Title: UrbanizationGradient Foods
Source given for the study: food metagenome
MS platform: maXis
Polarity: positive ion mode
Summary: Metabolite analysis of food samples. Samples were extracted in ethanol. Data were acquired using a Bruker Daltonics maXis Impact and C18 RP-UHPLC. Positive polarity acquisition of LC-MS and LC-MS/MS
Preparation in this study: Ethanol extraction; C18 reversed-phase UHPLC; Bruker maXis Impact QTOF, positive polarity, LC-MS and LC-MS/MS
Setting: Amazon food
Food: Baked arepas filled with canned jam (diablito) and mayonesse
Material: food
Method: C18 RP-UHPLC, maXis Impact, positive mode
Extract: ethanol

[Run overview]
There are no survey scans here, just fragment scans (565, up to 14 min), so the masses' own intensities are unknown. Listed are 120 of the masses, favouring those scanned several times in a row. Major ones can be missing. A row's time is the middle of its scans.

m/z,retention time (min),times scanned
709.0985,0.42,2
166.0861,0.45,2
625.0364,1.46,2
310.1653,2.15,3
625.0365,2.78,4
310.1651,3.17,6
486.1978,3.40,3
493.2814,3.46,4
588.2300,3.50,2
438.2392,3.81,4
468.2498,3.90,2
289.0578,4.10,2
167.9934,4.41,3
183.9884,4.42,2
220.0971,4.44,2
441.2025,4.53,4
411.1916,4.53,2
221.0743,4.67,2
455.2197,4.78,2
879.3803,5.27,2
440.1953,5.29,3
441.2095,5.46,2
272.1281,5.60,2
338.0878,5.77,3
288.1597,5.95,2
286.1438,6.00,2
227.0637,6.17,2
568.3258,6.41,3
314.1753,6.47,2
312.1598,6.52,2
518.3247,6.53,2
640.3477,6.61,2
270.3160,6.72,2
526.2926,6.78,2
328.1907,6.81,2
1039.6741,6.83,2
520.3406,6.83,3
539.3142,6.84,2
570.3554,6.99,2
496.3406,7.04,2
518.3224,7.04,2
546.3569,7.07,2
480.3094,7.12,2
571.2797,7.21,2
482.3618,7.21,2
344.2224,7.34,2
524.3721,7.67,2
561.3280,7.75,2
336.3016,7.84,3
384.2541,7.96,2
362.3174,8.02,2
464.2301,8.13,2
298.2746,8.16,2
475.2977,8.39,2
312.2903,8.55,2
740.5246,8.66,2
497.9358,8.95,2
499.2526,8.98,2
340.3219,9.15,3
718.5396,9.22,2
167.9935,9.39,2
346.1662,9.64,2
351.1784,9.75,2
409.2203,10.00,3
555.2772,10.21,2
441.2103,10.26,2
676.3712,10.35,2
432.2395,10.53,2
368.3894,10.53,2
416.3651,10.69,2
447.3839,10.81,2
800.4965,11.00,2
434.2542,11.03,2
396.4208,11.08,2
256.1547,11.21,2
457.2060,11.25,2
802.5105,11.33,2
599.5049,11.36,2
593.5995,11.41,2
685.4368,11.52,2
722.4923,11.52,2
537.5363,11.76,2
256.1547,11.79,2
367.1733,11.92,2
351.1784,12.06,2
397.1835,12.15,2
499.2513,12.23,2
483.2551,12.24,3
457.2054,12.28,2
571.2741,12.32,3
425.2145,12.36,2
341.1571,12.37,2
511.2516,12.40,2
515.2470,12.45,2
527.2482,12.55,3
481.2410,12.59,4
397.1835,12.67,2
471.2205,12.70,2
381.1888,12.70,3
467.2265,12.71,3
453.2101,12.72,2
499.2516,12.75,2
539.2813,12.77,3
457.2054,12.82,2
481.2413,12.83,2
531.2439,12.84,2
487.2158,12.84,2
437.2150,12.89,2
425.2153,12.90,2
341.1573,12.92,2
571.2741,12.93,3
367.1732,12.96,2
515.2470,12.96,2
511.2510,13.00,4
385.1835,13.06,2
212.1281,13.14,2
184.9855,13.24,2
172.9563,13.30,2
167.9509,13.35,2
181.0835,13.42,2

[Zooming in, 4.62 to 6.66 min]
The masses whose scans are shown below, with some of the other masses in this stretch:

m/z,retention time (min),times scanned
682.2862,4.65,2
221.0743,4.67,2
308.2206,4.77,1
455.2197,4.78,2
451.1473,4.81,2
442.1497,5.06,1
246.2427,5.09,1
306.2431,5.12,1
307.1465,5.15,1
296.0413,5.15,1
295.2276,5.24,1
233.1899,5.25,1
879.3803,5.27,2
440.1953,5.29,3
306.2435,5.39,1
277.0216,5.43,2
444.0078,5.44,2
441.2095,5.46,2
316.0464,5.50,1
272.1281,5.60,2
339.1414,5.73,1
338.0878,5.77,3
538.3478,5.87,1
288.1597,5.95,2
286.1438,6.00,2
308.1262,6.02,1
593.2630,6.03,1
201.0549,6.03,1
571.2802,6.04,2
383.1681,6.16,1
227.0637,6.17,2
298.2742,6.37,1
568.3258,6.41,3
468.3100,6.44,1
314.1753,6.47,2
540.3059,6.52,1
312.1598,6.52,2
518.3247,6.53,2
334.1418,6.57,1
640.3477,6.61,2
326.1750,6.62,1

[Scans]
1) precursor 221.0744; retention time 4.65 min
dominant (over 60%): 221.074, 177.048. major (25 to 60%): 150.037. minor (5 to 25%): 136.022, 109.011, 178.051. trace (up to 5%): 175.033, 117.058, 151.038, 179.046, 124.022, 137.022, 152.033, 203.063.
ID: Fragments: 177.048 C9H9N2S+, 150.037 C8H8NS+, 136.022 C7H6NS+. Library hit: 2-(4-Morpholinyl)benzothiazole; C11H12N2OS; [M+H]+; C1CN(c2nc3ccccc3s2)CCO1.

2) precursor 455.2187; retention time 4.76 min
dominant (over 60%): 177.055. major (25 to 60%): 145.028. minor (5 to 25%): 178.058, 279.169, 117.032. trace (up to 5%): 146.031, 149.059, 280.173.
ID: Peaks explained: 177.055 C10H9O3+, 145.028 C9H5O2+. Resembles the [M+H]+ spectrum of Diferuloyl putrescine (COc1cc(C=CC(=O)NCCCCNC(=O)C=Cc2ccc(O)c(OC)c2)ccc1O, m/z 441.2020); the precursor differs by +CH2. 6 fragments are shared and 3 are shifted. Likely C25H30N2O6, observed as [M+H]+. Probably one more CH2 (methylated form or homolog); the site is not known. Treat the relationship as a lead only.

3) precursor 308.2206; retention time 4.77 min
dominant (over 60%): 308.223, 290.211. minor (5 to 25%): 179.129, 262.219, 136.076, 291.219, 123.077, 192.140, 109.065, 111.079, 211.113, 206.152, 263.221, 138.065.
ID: Low-mass fragments fit 136.076 C8H10NO+. Commonly read as 136.076 (tyrosine immonium), though other structures fit.

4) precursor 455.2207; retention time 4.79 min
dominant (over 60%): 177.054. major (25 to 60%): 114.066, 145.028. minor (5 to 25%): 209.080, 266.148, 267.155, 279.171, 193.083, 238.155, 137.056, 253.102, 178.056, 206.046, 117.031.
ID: Ion C25H31N2O6+, likely [M+H]+ of C25H30N2O6; structure open. This scan alone may not settle the call. (p = 0.91).
Ranked candidates for C25H30N2O6 [M+H]+: 19% COc1cc(C=CC(=O)NCCCCCNC(=O)C=Cc2ccc(O)c(OC)c2)ccc1O (in silico); 81% other

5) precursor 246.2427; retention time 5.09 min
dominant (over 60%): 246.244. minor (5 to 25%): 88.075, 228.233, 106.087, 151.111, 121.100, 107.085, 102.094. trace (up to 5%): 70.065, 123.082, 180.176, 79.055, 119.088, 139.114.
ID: Assigned product ions: 228.233 C14H30NO+, 121.100 C9H13+, 107.085 C8H11+, 106.087 C4H12NO2+. Composition C14H32NO2+; not identified further.

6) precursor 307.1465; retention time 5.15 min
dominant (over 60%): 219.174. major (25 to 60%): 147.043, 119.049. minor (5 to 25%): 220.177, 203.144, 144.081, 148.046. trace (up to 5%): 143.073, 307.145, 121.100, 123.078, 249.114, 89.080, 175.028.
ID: Low-mass fragments fit 144.081 C10H10N+. Ranked ion formulas (unconfirmed): C16H23N2O2S+ 0.23.

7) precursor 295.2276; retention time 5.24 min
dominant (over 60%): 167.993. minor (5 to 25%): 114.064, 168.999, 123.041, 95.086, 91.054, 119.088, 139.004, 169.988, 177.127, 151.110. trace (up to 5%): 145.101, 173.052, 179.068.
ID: Low-mass fragments fit 95.086 C7H11+, 91.054 C7H7+.

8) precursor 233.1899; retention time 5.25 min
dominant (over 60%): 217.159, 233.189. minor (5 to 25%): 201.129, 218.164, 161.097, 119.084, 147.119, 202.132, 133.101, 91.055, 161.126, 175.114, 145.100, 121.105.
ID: Ion formula probably C16H25O+. This spectrum alone may not be enough to confirm it. (p = 0.81)

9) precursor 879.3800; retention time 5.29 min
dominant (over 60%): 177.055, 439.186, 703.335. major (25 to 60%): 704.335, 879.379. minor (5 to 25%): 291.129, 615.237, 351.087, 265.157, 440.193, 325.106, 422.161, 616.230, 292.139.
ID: Fragment formulas: 439.186 C24H27N2O6+, 177.055 C10H9O3+. Ion formula probably C48H55N4O12+. (p = 0.63)

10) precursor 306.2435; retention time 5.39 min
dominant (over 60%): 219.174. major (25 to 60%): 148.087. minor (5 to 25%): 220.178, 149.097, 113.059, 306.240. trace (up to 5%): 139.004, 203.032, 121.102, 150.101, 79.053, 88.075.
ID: Peaks explained: 219.174 C15H23O+, 149.097 C10H13O+, 113.059 C6H9O2+. Composition C19H32NO2+; not identified further. (p = 1.00) Likely class: Benzene and substituted derivatives.

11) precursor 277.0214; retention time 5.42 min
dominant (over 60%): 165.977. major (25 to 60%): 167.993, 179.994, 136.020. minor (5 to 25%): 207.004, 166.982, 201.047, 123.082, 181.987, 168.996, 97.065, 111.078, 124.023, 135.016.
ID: Peaks explained: 207.004 C9H7N2S2+, 201.047 C11H9N2S+, 179.994 C8H6NS2+, 167.993 C7H6NS2+, 165.977 C7H4NS2+. Ion C11H9N4OS2+, likely [M+H]+ of C11H8N4OS2; structure open. (p = 0.77).
Ranked candidates for C11H8N4OS2 [M+H]+: 15% O=C(Cn1cncn1)Sc1nc2ccccc2s1 (in silico); 85% other

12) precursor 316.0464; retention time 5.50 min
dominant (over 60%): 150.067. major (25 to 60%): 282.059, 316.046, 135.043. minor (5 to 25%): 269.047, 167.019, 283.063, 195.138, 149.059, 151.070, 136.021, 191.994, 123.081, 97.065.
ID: Losses from the precursor: H2S to 282.059. Low-mass fragments fit 97.065 C6H9O+. Ranked ion formulas (unconfirmed): C10H15NNaO7S+ 0.11.

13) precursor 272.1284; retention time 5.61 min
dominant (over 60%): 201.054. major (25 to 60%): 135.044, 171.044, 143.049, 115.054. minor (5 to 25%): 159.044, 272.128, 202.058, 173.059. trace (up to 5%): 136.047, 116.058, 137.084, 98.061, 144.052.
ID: Assigned ions: 201.054 C12H9O3+, 171.044 C11H7O2+, 143.049 C10H7O+, 135.044 C8H7O2+. Neutral formula C16H17NO3 ([M+H]+); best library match Piperyline, SMILES O=C(C=CC=Cc1ccc2c(c1)OCO2)N1CCCC1.

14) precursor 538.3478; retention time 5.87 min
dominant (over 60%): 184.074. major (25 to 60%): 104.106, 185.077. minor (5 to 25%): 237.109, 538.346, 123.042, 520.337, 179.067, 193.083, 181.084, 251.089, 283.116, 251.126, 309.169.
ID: Losses from the precursor: H2O to 520.337. Ion C26H53NO8P+, likely [M+H]+ of C26H52NO8P; structure open. This scan alone may not settle the call. (p = 0.82)

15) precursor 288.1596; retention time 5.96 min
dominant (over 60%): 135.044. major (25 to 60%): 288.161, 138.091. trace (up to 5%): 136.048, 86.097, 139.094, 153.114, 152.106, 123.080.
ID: Assigned ions: 152.106 C9H14NO+, 138.091 C8H12NO+, 135.044 C8H7O2+. Neutral formula C17H21NO3 ([M+H]+); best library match Piperanine, SMILES O=C(C=CCCc1ccc2c(c1)OCO2)N1CCCCC1.

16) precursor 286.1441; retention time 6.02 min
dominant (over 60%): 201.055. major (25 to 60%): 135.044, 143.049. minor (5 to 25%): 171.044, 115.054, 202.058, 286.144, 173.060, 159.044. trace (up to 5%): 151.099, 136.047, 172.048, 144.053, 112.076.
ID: Assigned ions: 201.055 C12H9O3+, 173.060 C11H9O2+, 171.044 C11H7O2+, 143.049 C10H7O+, 135.044 C8H7O2+, 115.054 C9H7+. Level 2: Piperine | C17H19NO3 | [M+H]+ | C1CCN(C(=O)C=CC=Cc2ccc3c(c2)OCO3)CC1

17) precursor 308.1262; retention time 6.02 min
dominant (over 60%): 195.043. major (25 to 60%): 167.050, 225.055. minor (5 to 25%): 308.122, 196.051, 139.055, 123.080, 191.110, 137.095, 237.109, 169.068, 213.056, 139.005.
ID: Appears at about the same time as scan 16, and together they fit one molecule, C17H19NO3, as [M+H]+ there and [M+Na]+ here. [M+Na]+ of C17H19NO3, probably Piperine, O=C(C=CC=Cc1ccc2c(c1)OCO2)N1CCCCC1. This ion alone may not settle the call. (p = 0.87)

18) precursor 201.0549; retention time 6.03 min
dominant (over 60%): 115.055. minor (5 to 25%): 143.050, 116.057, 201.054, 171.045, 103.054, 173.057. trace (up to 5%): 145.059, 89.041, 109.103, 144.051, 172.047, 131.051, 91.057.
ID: Losses from the precursor: C3H2O3 to 115.055. Fragments: 171.045 C11H7O2+, 143.050 C10H7O+, 115.055 C9H7+, 103.054 C8H7+. Composition C12H9O3+; not identified further. (p = 1.00) Likely class: Benzodioxoles.

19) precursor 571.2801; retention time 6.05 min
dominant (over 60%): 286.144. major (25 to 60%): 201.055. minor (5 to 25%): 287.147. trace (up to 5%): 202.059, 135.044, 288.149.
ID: Elutes with scan 16, and the two masses fit one molecule, C17H19NO3, as [M+H]+ there and [2M+H]+ here. So this ion is probably C34H39N2O6+.

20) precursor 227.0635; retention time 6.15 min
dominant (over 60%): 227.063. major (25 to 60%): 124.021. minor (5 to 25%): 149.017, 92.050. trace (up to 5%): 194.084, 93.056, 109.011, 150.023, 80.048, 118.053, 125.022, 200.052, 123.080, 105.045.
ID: Losses from the precursor: C6H6 to 149.017. Assigned product ions: 149.017 C7H5N2S+, 124.021 C6H6NS+, 92.050 C6H6N+. Tentatively N-phenyl-1,3-benzothiazol-2-amine, c1ccc(Nc2nc3ccccc3s2)cc1 (C13H10N2S, [M+H]+). (p = 0.55).
Ranked candidates for C13H10N2S [M+H]+: 55% N-phenyl-1,3-benzothiazol-2-amine, c1ccc(Nc2nc3ccccc3s2)cc1; 45% other

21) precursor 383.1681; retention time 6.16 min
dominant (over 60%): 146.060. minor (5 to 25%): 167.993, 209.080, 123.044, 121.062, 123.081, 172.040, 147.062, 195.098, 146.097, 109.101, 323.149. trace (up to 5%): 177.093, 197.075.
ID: Low-mass fragments fit 146.097 C10H12N+, 123.081 C8H11O+, 109.101 C8H13+.

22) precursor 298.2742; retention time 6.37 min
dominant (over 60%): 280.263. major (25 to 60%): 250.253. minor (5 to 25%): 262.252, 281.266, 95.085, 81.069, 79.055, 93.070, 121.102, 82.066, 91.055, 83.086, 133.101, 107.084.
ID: Losses from the precursor: H2O to 280.263, 2 H2O to 262.252. Assigned ions: 280.263 C18H34NO+, 262.252 C18H32N+, 250.253 C17H32N+, 95.085 C7H11+, 81.069 C6H9+, 79.055 C6H7+. Ion C18H36NO2+, likely [M+H]+ of C18H35NO2; structure open. (p = 0.96)

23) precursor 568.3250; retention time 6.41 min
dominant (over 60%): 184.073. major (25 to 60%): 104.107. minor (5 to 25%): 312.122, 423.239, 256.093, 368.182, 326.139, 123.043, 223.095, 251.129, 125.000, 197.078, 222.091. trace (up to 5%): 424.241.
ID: Assigned product ions: 184.073 C5H15NO4P+, 104.107 C5H14NO+. Tentatively the lipid PC 18:1;O2 (C26H50NO10P, [M+H]+). (p = 0.56)

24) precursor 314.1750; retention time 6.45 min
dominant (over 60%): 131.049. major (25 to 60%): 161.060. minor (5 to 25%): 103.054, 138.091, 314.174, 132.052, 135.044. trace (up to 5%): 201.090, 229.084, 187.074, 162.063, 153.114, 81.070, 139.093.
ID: Peaks explained: 161.060 C10H9O2+, 138.091 C8H12NO+, 135.044 C8H7O2+, 131.049 C9H7O+, 103.054 C8H7+. Composition C19H24NO3+; not identified further. (p = 1.00)

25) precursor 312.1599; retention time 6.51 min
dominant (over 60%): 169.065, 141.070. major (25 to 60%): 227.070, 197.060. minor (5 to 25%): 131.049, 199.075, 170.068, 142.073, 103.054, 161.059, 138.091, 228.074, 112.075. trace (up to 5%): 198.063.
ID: Composition C19H22NO3+; not identified further. (p = 1.00) Likely class: Benzodioxoles.

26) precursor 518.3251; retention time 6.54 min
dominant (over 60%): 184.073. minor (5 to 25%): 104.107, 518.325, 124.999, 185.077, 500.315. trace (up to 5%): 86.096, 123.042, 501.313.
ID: [M+H]+ of LPC 18:3, C26H48NO7P (rule-based lipid annotation). The chain is known only by its carbons and double bonds.

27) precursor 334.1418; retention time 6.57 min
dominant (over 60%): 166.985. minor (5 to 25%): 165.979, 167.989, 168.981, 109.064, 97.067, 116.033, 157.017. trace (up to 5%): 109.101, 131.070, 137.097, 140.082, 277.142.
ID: Composition C19H21NNaO3+; not identified further. This ion alone may not settle the call. Much of the strong signal is not assigned to this ion.

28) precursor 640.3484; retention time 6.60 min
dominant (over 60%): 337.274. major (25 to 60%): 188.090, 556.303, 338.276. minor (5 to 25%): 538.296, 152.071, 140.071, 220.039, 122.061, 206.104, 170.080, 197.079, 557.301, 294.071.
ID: Assigned ions: 556.303 C28H47NO8P+, 538.296 C21H49NO12P+, 337.274 C21H37O3+, 170.080 C8H12NO3+, 152.071 C8H10NO2+, 140.071 C7H10NO2+. Ion C29H55NO12P+, likely [M+H]+ of C29H54NO12P; structure open. (p = 0.95).
Ranked candidates for C29H54NO12P [M+H]+: 44% CCCCCC=CCC=CCCCCCCCC(=O)OCC(O)COP(=O)(O)OCCNCC1(O)OCC(O)C(O)C1O; 27% CCCCCC=CCC=CCCCCCCCC(=O)OC(CO)COP(=O)(O)OCCNCC1(O)OCC(O)C(O)C1O; 6% Hexosyl LPE 18:2, CCCCCC=CCC=CCCCCCCCC(=O)OC(CO)COP(=O)(O)OCCNC1OC(CO)C(O)C(O)C1O; 23% other

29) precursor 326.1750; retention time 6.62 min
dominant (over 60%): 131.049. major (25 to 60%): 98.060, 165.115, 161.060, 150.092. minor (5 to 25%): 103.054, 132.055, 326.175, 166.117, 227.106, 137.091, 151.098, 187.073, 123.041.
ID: Peaks explained: 131.049 C9H7O+, 98.060 C5H8NO+. Tentatively O=C(C=CC=CCCC=Cc1ccc2c(c1)OCO2)N1CCCC1 (C20H23NO3, [M+H]+). (p = 0.69).
Ranked candidates for C20H23NO3 [M+H]+: 69% O=C(C=CC=CCCC=Cc1ccc2c(c1)OCO2)N1CCCC1; 31% other

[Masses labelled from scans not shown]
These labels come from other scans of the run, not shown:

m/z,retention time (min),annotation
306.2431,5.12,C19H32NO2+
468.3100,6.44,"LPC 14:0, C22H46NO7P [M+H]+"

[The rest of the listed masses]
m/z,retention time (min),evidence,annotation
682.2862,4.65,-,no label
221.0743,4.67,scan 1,"putatively 2-(4-Morpholinyl)benzothiazole, C11H12N2OS [M+H]+, usually a lab contaminant"
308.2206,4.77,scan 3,no label
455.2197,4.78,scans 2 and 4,probably C25H30N2O6 [M+H]+
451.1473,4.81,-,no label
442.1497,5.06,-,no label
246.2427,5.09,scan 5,probably C14H32NO2+
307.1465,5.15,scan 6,no label
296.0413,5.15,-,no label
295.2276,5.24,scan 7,no label
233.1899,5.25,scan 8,tentatively C16H25O+
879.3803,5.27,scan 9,tentatively C48H55N4O12+
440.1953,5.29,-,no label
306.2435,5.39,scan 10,C19H32NO2+
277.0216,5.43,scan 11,probably C11H8N4OS2 [M+H]+
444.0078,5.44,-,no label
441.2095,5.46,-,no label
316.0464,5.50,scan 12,no label
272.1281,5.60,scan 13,"putatively Piperyline, C16H17NO3 [M+H]+"
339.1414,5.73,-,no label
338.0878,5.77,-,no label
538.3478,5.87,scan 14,probably C26H52NO8P [M+H]+
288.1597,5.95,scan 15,"putatively Piperanine, C17H21NO3 [M+H]+"
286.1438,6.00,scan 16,"putatively Piperine, C17H19NO3 [M+H]+"
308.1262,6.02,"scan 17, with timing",probably [M+Na]+ of the molecule that gives 286.1438 (putatively Piperine)
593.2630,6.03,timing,probably [2M+Na]+ of the molecule that gives 286.1438 (putatively Piperine)
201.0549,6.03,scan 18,C12H9O3+
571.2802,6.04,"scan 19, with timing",probably [2M+H]+ of the molecule that gives 286.1438 (putatively Piperine)
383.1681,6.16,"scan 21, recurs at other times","no label (perhaps background, or a peak's tail)"
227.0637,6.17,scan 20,"tentatively N-phenyl-1,3-benzothiazol-2-amine, C13H10N2S [M+H]+, usually a lab contaminant"
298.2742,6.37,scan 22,probably C18H35NO2 [M+H]+
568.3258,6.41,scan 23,"tentatively PC 18:1;O2, C26H50NO10P [M+H]+"
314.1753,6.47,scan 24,C19H24NO3+
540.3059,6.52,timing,probably [M+Na]+ of the molecule that gives 518.3247 (LPC 18:3)
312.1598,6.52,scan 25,C19H22NO3+
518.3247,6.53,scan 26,"LPC 18:3, C26H48NO7P [M+H]+"
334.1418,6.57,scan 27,probably C19H21NNaO3+ (the spectrum may be mixed)
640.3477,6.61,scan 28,probably C29H54NO12P [M+H]+
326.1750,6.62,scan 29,"tentatively O=C(C=CC=CCCC=Cc1ccc2c(c1)OCO2)N1CCCC1, C20H23NO3 [M+H]+"

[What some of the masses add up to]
- At 6.00 min, 4 masses probably come from one molecule, putatively Piperine (C17H19NO3): 286.1438 [M+H]+, 308.1262 [M+Na]+, 571.2802 [2M+H]+ and 593.2630 [2M+Na]+.
- At 6.53 min, 2 masses probably come from one molecule, LPC 18:3 (C26H48NO7P): 518.3247 [M+H]+ and 540.3059 [M+Na]+.